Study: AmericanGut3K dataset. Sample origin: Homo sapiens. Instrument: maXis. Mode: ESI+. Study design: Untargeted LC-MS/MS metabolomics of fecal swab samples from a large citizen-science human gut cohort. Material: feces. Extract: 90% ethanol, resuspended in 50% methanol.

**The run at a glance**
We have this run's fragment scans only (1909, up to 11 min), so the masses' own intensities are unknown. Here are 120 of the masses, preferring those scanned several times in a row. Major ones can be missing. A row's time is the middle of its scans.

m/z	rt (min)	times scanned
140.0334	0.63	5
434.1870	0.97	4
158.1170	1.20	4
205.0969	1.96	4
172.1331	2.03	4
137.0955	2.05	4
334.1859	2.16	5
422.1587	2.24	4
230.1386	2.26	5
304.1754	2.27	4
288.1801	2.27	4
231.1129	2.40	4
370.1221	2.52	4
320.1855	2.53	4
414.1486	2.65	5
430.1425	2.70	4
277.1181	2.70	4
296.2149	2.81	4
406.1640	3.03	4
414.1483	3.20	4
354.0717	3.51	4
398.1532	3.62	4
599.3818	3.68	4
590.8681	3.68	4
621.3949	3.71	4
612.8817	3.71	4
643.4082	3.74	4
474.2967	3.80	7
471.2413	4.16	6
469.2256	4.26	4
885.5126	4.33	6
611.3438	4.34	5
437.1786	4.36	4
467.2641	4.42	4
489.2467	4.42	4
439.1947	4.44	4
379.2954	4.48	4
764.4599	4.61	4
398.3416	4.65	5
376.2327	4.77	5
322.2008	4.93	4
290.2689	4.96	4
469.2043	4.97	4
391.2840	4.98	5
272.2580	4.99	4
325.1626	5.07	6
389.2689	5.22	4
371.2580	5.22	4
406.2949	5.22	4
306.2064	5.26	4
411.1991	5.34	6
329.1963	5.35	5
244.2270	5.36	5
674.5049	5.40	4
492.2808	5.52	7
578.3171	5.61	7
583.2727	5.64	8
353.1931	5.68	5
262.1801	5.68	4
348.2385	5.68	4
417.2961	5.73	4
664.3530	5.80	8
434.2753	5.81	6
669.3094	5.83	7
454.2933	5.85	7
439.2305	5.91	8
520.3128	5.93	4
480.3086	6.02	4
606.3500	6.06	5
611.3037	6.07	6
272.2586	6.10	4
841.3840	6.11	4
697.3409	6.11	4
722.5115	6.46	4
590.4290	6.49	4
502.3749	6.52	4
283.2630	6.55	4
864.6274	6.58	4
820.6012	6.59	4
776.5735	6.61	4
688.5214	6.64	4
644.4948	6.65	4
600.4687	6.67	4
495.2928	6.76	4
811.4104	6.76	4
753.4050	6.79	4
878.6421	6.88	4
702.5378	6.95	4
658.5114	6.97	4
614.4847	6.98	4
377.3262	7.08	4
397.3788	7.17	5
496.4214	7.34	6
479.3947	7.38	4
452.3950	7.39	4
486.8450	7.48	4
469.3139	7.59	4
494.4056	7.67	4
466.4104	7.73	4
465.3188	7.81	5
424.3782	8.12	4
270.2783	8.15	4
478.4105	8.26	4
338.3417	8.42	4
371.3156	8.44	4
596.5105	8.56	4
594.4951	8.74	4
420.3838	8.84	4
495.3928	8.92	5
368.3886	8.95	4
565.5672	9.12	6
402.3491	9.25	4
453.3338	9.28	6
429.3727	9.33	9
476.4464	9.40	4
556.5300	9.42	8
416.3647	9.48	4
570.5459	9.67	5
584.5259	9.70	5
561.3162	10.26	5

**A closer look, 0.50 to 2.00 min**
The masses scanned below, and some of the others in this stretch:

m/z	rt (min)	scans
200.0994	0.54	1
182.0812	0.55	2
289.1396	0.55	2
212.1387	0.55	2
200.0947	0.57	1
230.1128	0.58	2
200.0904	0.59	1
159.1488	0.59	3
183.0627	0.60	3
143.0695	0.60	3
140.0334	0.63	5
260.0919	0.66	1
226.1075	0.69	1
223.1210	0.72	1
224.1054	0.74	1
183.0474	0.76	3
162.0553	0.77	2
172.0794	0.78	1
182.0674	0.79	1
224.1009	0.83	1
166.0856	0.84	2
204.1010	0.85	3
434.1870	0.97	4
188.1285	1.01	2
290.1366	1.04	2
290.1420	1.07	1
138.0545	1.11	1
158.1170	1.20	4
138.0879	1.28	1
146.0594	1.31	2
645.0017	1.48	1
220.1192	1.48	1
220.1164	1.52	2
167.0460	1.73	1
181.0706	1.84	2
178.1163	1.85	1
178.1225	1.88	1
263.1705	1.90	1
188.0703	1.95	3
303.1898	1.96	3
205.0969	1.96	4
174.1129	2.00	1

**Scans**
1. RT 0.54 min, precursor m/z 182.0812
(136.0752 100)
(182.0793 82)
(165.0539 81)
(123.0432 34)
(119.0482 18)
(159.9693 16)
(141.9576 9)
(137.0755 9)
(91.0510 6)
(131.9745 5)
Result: C9H11NO3, seen as [M+H]+; assigned to Tyrosine, NC(Cc1ccc(O)cc1)C(=O)O. Likely class: Carboxylic acids and derivatives. This scan alone may not settle the call.
Chance of each structure for C9H11NO3 [M+H]+: Tyrosine, NC(Cc1ccc(O)cc1)C(=O)O (0.91); other (0.09)
Peaks: 182.0793 C9H12NO3+ precursor; 165.0539 C9H9O3+; 136.0752 C8H10NO+ tyrosine immonium; 123.0432 C7H7O2+; 119.0482 C8H7O+

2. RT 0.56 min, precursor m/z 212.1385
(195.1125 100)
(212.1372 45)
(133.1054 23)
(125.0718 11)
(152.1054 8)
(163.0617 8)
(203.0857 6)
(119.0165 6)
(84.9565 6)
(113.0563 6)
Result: The ion is C10H18N3O2+. This scan alone may not settle the call.
Chance of each structure for C10H17N3O2 [M+H]+: NCCCC1NC(=O)C2CCCN2C1=O (0.25); other (0.75)
Peaks: 212.1372 C10H18N3O2+ precursor; 195.1125 C10H15N2O2+

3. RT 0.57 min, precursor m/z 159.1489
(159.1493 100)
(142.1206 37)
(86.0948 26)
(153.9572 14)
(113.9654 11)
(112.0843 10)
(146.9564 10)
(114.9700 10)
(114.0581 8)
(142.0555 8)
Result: Ion C8H19N2O+, likely [M+H]+ of C8H18N2O; structure open.

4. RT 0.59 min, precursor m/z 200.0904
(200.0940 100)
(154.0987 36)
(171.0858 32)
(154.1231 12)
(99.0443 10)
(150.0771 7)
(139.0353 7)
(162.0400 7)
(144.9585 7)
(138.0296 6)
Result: Fragments with one fitting formula: 99.0443 C5H7O2+. Formula: undetermined. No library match.

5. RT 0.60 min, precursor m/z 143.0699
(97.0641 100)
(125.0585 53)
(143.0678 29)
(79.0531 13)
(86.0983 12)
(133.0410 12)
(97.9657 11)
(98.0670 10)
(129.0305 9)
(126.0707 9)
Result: Losses from the precursor: H2O to 125.0585, CH2O2 to 97.0641, CH2O2 + H2O to 79.0531. Formula: undetermined. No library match.

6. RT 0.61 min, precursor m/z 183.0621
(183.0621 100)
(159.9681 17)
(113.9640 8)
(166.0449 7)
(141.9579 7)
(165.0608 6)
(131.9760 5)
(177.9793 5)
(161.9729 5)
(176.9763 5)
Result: Likely inorganic or metal-containing ion. This scan alone may not settle the call.

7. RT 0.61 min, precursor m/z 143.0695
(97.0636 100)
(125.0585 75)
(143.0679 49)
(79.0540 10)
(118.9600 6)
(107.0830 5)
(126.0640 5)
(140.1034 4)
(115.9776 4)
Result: The ion is C7H11O3+.
Peaks: 125.0585 C7H9O2+; 97.0636 C6H9O+; 79.0540 C6H7+

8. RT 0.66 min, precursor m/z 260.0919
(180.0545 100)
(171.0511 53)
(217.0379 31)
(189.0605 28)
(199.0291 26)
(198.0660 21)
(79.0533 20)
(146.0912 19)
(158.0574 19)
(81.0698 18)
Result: Fragments with one fitting formula: 81.0698 C6H9+, 79.0533 C6H7+. Formula: undetermined. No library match.

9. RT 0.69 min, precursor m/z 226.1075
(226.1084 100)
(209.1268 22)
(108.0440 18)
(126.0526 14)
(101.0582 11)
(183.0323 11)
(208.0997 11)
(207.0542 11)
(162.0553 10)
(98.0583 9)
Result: Best ion formula, uncertain: C11H16NO4+. This scan alone may not settle the call.

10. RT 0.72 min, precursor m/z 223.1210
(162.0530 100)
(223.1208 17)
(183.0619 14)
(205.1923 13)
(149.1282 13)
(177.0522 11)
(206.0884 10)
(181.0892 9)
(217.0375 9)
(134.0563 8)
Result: Fragments with one fitting formula: 149.1282 C6H17N2O2+. Formula: undetermined. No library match.

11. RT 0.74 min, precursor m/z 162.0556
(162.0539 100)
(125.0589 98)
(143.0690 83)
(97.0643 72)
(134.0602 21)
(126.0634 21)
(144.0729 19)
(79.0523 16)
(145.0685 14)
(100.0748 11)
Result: The ion is C9H8NO2+. This scan alone may not settle the call. Much of the strong signal is not assigned to this ion.

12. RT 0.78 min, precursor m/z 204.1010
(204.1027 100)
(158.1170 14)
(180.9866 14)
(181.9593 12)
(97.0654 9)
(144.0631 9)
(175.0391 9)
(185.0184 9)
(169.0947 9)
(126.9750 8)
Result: The ion is C12H14NO2+. This scan alone may not settle the call.

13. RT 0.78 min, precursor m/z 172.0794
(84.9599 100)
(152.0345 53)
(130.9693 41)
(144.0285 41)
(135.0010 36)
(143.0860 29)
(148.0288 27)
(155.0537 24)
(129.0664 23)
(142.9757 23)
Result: Losses from the precursor: NH3 to 155.0537. Formula: undetermined. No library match.

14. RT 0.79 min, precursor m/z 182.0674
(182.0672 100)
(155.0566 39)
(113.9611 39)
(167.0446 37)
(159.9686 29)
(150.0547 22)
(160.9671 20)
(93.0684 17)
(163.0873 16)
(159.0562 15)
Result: Best ion formula, uncertain: C6H8N5O2+. The call may need more than this one scan.

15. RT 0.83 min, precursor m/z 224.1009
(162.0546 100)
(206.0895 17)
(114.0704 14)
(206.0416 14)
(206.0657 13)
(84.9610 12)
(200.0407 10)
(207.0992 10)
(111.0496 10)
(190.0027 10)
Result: Losses from the precursor: H2O to 206.0895. Formula: undetermined. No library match.

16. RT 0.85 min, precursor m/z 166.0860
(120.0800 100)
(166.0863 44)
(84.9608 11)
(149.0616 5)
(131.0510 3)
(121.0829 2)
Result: [M+H]+ of C9H11NO2, probably Phenylalanine, NC(Cc1ccccc1)C(=O)O. This scan alone may not settle the call.
Chance of each structure for C9H11NO2 [M+H]+: Phenylalanine, NC(Cc1ccccc1)C(=O)O (0.76); other (0.24)
Peaks: 166.0863 C9H12NO2+ precursor; 120.0800 C8H10N+ phenylalanine immonium

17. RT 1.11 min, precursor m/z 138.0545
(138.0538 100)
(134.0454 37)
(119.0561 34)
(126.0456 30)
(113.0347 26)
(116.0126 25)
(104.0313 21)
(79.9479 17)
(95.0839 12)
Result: Best ion formula, uncertain: C7H8NO2+.

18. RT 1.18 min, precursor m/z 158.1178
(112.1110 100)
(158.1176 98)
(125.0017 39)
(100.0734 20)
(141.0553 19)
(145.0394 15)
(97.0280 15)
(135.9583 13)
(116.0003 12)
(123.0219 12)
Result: The ion is C8H16NO2+.

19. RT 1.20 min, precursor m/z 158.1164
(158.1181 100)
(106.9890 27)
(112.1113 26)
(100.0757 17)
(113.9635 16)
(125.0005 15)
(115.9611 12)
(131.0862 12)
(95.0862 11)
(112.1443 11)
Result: The ion is C8H16NO2+. This scan alone may not settle the call.

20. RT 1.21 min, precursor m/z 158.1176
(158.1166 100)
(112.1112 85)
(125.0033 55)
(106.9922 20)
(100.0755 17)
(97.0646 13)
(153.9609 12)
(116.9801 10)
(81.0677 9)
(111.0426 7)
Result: Ion C8H16NO2+, likely [M+H]+ of C8H15NO2; structure open.
Peaks: 158.1166 C8H16NO2+ precursor; 112.1112 C7H14N+; 100.0755 C5H10NO+; 97.0646 C6H9O+

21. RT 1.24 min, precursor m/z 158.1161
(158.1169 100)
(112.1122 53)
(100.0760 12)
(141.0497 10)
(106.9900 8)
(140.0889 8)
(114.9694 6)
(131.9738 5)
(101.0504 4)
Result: Fragments with one fitting formula: 112.1122 C7H14N+, 100.0760 C5H10NO+. Formula: undetermined. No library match.

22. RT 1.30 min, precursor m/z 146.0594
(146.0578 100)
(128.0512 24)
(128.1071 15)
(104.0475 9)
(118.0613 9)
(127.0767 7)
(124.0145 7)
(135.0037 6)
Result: Losses from the precursor: C2H2O to 104.0475. Formula: undetermined. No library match.

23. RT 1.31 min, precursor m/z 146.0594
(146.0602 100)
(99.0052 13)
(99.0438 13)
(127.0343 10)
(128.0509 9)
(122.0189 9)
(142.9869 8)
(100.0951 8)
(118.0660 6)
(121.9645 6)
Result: The ion is C9H8NO+. This scan alone may not settle the call.

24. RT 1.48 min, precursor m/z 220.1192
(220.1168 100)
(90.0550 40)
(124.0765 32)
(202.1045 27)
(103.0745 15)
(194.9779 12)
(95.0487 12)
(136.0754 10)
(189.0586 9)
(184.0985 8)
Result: Ion C9H18NO5+, likely [M+H]+ of C9H17NO5; structure open.
Chance of each structure for C9H17NO5 [M+H]+: pantothenic acid, CC(C)(CO)C(O)C(=O)NCCC(=O)O (0.43); other (0.57)
Peaks: 220.1168 C9H18NO5+ precursor; 136.0754 C8H10NO+; 124.0765 C7H10NO+; 103.0745 C5H11O2+; 95.0487 C6H7O+; 90.0550 C3H8NO2+

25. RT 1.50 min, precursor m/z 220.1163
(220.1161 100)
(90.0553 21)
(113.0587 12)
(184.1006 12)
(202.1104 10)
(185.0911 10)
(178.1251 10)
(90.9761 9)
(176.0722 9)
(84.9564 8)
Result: The ion is C9H18NO5+. This scan alone may not settle the call.

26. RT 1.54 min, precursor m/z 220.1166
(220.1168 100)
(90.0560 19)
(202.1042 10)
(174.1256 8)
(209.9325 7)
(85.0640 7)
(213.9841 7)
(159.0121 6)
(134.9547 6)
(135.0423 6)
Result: The ion is C9H18NO5+. This scan alone may not settle the call.

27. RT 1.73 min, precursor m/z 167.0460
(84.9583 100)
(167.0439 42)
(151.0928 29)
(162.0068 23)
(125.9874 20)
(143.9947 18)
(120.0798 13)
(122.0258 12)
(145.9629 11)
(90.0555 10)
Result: Best ion formula, uncertain: C7H7N2O3+. This scan alone may not settle the call. Much of the strong signal is not assigned to this ion.

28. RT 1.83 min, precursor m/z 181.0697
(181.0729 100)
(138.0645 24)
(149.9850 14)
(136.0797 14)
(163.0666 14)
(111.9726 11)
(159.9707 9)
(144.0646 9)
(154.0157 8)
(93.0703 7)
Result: Losses from the precursor: HNCO to 138.0645. Fragments with one fitting formula: 144.0646 C6H10NO3+, 93.0703 C7H9+. Formula: undetermined. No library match.

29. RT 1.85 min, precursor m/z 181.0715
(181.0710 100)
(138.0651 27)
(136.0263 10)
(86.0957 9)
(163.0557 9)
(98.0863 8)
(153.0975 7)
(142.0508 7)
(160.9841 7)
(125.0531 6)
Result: [M+H]+ of C7H8N4O2; a weak lead is Theobromine, Cn1cnc2c1c(=O)[nH]c(=O)n2C or something close to it.

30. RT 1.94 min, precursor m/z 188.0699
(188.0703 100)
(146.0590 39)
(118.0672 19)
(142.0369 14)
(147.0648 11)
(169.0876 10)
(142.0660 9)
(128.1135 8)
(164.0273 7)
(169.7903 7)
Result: The ion is C11H10NO2+.

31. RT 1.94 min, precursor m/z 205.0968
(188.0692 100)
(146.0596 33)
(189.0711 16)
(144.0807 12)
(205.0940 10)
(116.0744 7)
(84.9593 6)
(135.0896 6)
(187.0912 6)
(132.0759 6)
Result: [M+H]+ of C11H12N2O2, probably Tryptophan, NC(Cc1c[nH]c2ccccc12)C(=O)O. This scan alone may not settle the call.
Chance of each structure for C11H12N2O2 [M+H]+: Tryptophan, NC(Cc1c[nH]c2ccccc12)C(=O)O (0.87); other (0.13)
Peaks: 188.0692 C11H10NO2+; 146.0596 C9H8NO+; 144.0807 C10H10N+

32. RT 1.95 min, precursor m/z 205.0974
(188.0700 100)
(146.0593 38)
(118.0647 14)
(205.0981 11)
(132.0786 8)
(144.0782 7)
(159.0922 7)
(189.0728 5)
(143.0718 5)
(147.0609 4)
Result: C11H12N2O2, seen as [M+H]+. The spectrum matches Tryptophan, c1cccc2[nH]cc(CC(N)C(=O)O)c12 (MSI level 2). The spectrum does not separate it from O=C(O)CNCc1c[nH]c2ccccc12.
Peaks: 205.0981 C11H13N2O2+ precursor; 188.0700 C11H10NO2+; 159.0922 C10H11N2+; 146.0593 C9H8NO+; 118.0647 C8H8N+

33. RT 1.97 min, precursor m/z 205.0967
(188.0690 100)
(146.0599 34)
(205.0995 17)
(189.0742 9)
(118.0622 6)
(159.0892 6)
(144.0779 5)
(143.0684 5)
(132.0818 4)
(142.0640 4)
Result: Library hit: Tryptophan; C11H12N2O2; [M+H]+; NC(Cc1c[nH]c2ccccc12)C(=O)O. Could also be O=C(O)CNCc1c[nH]c2ccccc12.
Peaks: 188.0690 C11H10NO2+; 146.0599 C9H8NO+; 142.0640 C10H8N+

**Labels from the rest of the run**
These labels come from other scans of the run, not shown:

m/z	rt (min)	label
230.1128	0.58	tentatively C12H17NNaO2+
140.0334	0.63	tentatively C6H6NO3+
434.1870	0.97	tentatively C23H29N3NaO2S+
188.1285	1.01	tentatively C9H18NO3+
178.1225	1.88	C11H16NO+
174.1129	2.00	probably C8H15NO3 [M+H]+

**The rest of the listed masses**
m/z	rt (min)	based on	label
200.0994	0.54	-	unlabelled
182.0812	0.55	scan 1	likely Tyrosine, C9H11NO3 [M+H]+
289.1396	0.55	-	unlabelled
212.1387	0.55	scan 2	probably C10H18N3O2+
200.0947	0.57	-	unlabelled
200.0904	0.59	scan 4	unlabelled
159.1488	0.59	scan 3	probably C8H18N2O [M+H]+
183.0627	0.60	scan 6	probably an inorganic or metal-containing ion
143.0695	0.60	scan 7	C7H11O3+
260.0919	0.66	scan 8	unlabelled
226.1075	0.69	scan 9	tentatively C11H16NO4+
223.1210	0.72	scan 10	unlabelled
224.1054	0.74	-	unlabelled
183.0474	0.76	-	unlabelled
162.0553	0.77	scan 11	probably C9H8NO2+ (the spectrum may be mixed)
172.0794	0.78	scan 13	unlabelled
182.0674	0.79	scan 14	tentatively C6H8N5O2+
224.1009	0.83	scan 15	unlabelled
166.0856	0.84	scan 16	likely Phenylalanine, C9H11NO2 [M+H]+
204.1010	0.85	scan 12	probably C12H14NO2+
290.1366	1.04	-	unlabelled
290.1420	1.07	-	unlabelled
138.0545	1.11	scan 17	tentatively C7H8NO2+
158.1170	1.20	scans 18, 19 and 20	probably C8H15NO2 [M+H]+
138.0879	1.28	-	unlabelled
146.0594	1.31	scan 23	probably C9H8NO+
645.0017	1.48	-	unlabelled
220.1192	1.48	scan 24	probably C9H17NO5 [M+H]+
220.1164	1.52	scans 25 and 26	probably C9H18NO5+
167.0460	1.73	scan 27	tentatively C7H7N2O3+ (the spectrum may be mixed)
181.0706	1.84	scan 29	tentatively Theobromine or an isomer, C7H8N4O2 [M+H]+
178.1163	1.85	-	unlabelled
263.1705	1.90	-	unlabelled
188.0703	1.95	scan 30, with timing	probably [M+H-NH3]+ of the molecule that gives 205.0969 (likely Tryptophan)
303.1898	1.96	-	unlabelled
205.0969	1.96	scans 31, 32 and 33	likely Tryptophan, C11H12N2O2 [M+H]+

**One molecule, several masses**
- At 1.96 min, 2 masses probably come from one molecule, likely Tryptophan (C11H12N2O2): 205.0969 [M+H]+ and 188.0703 [M+H-NH3]+.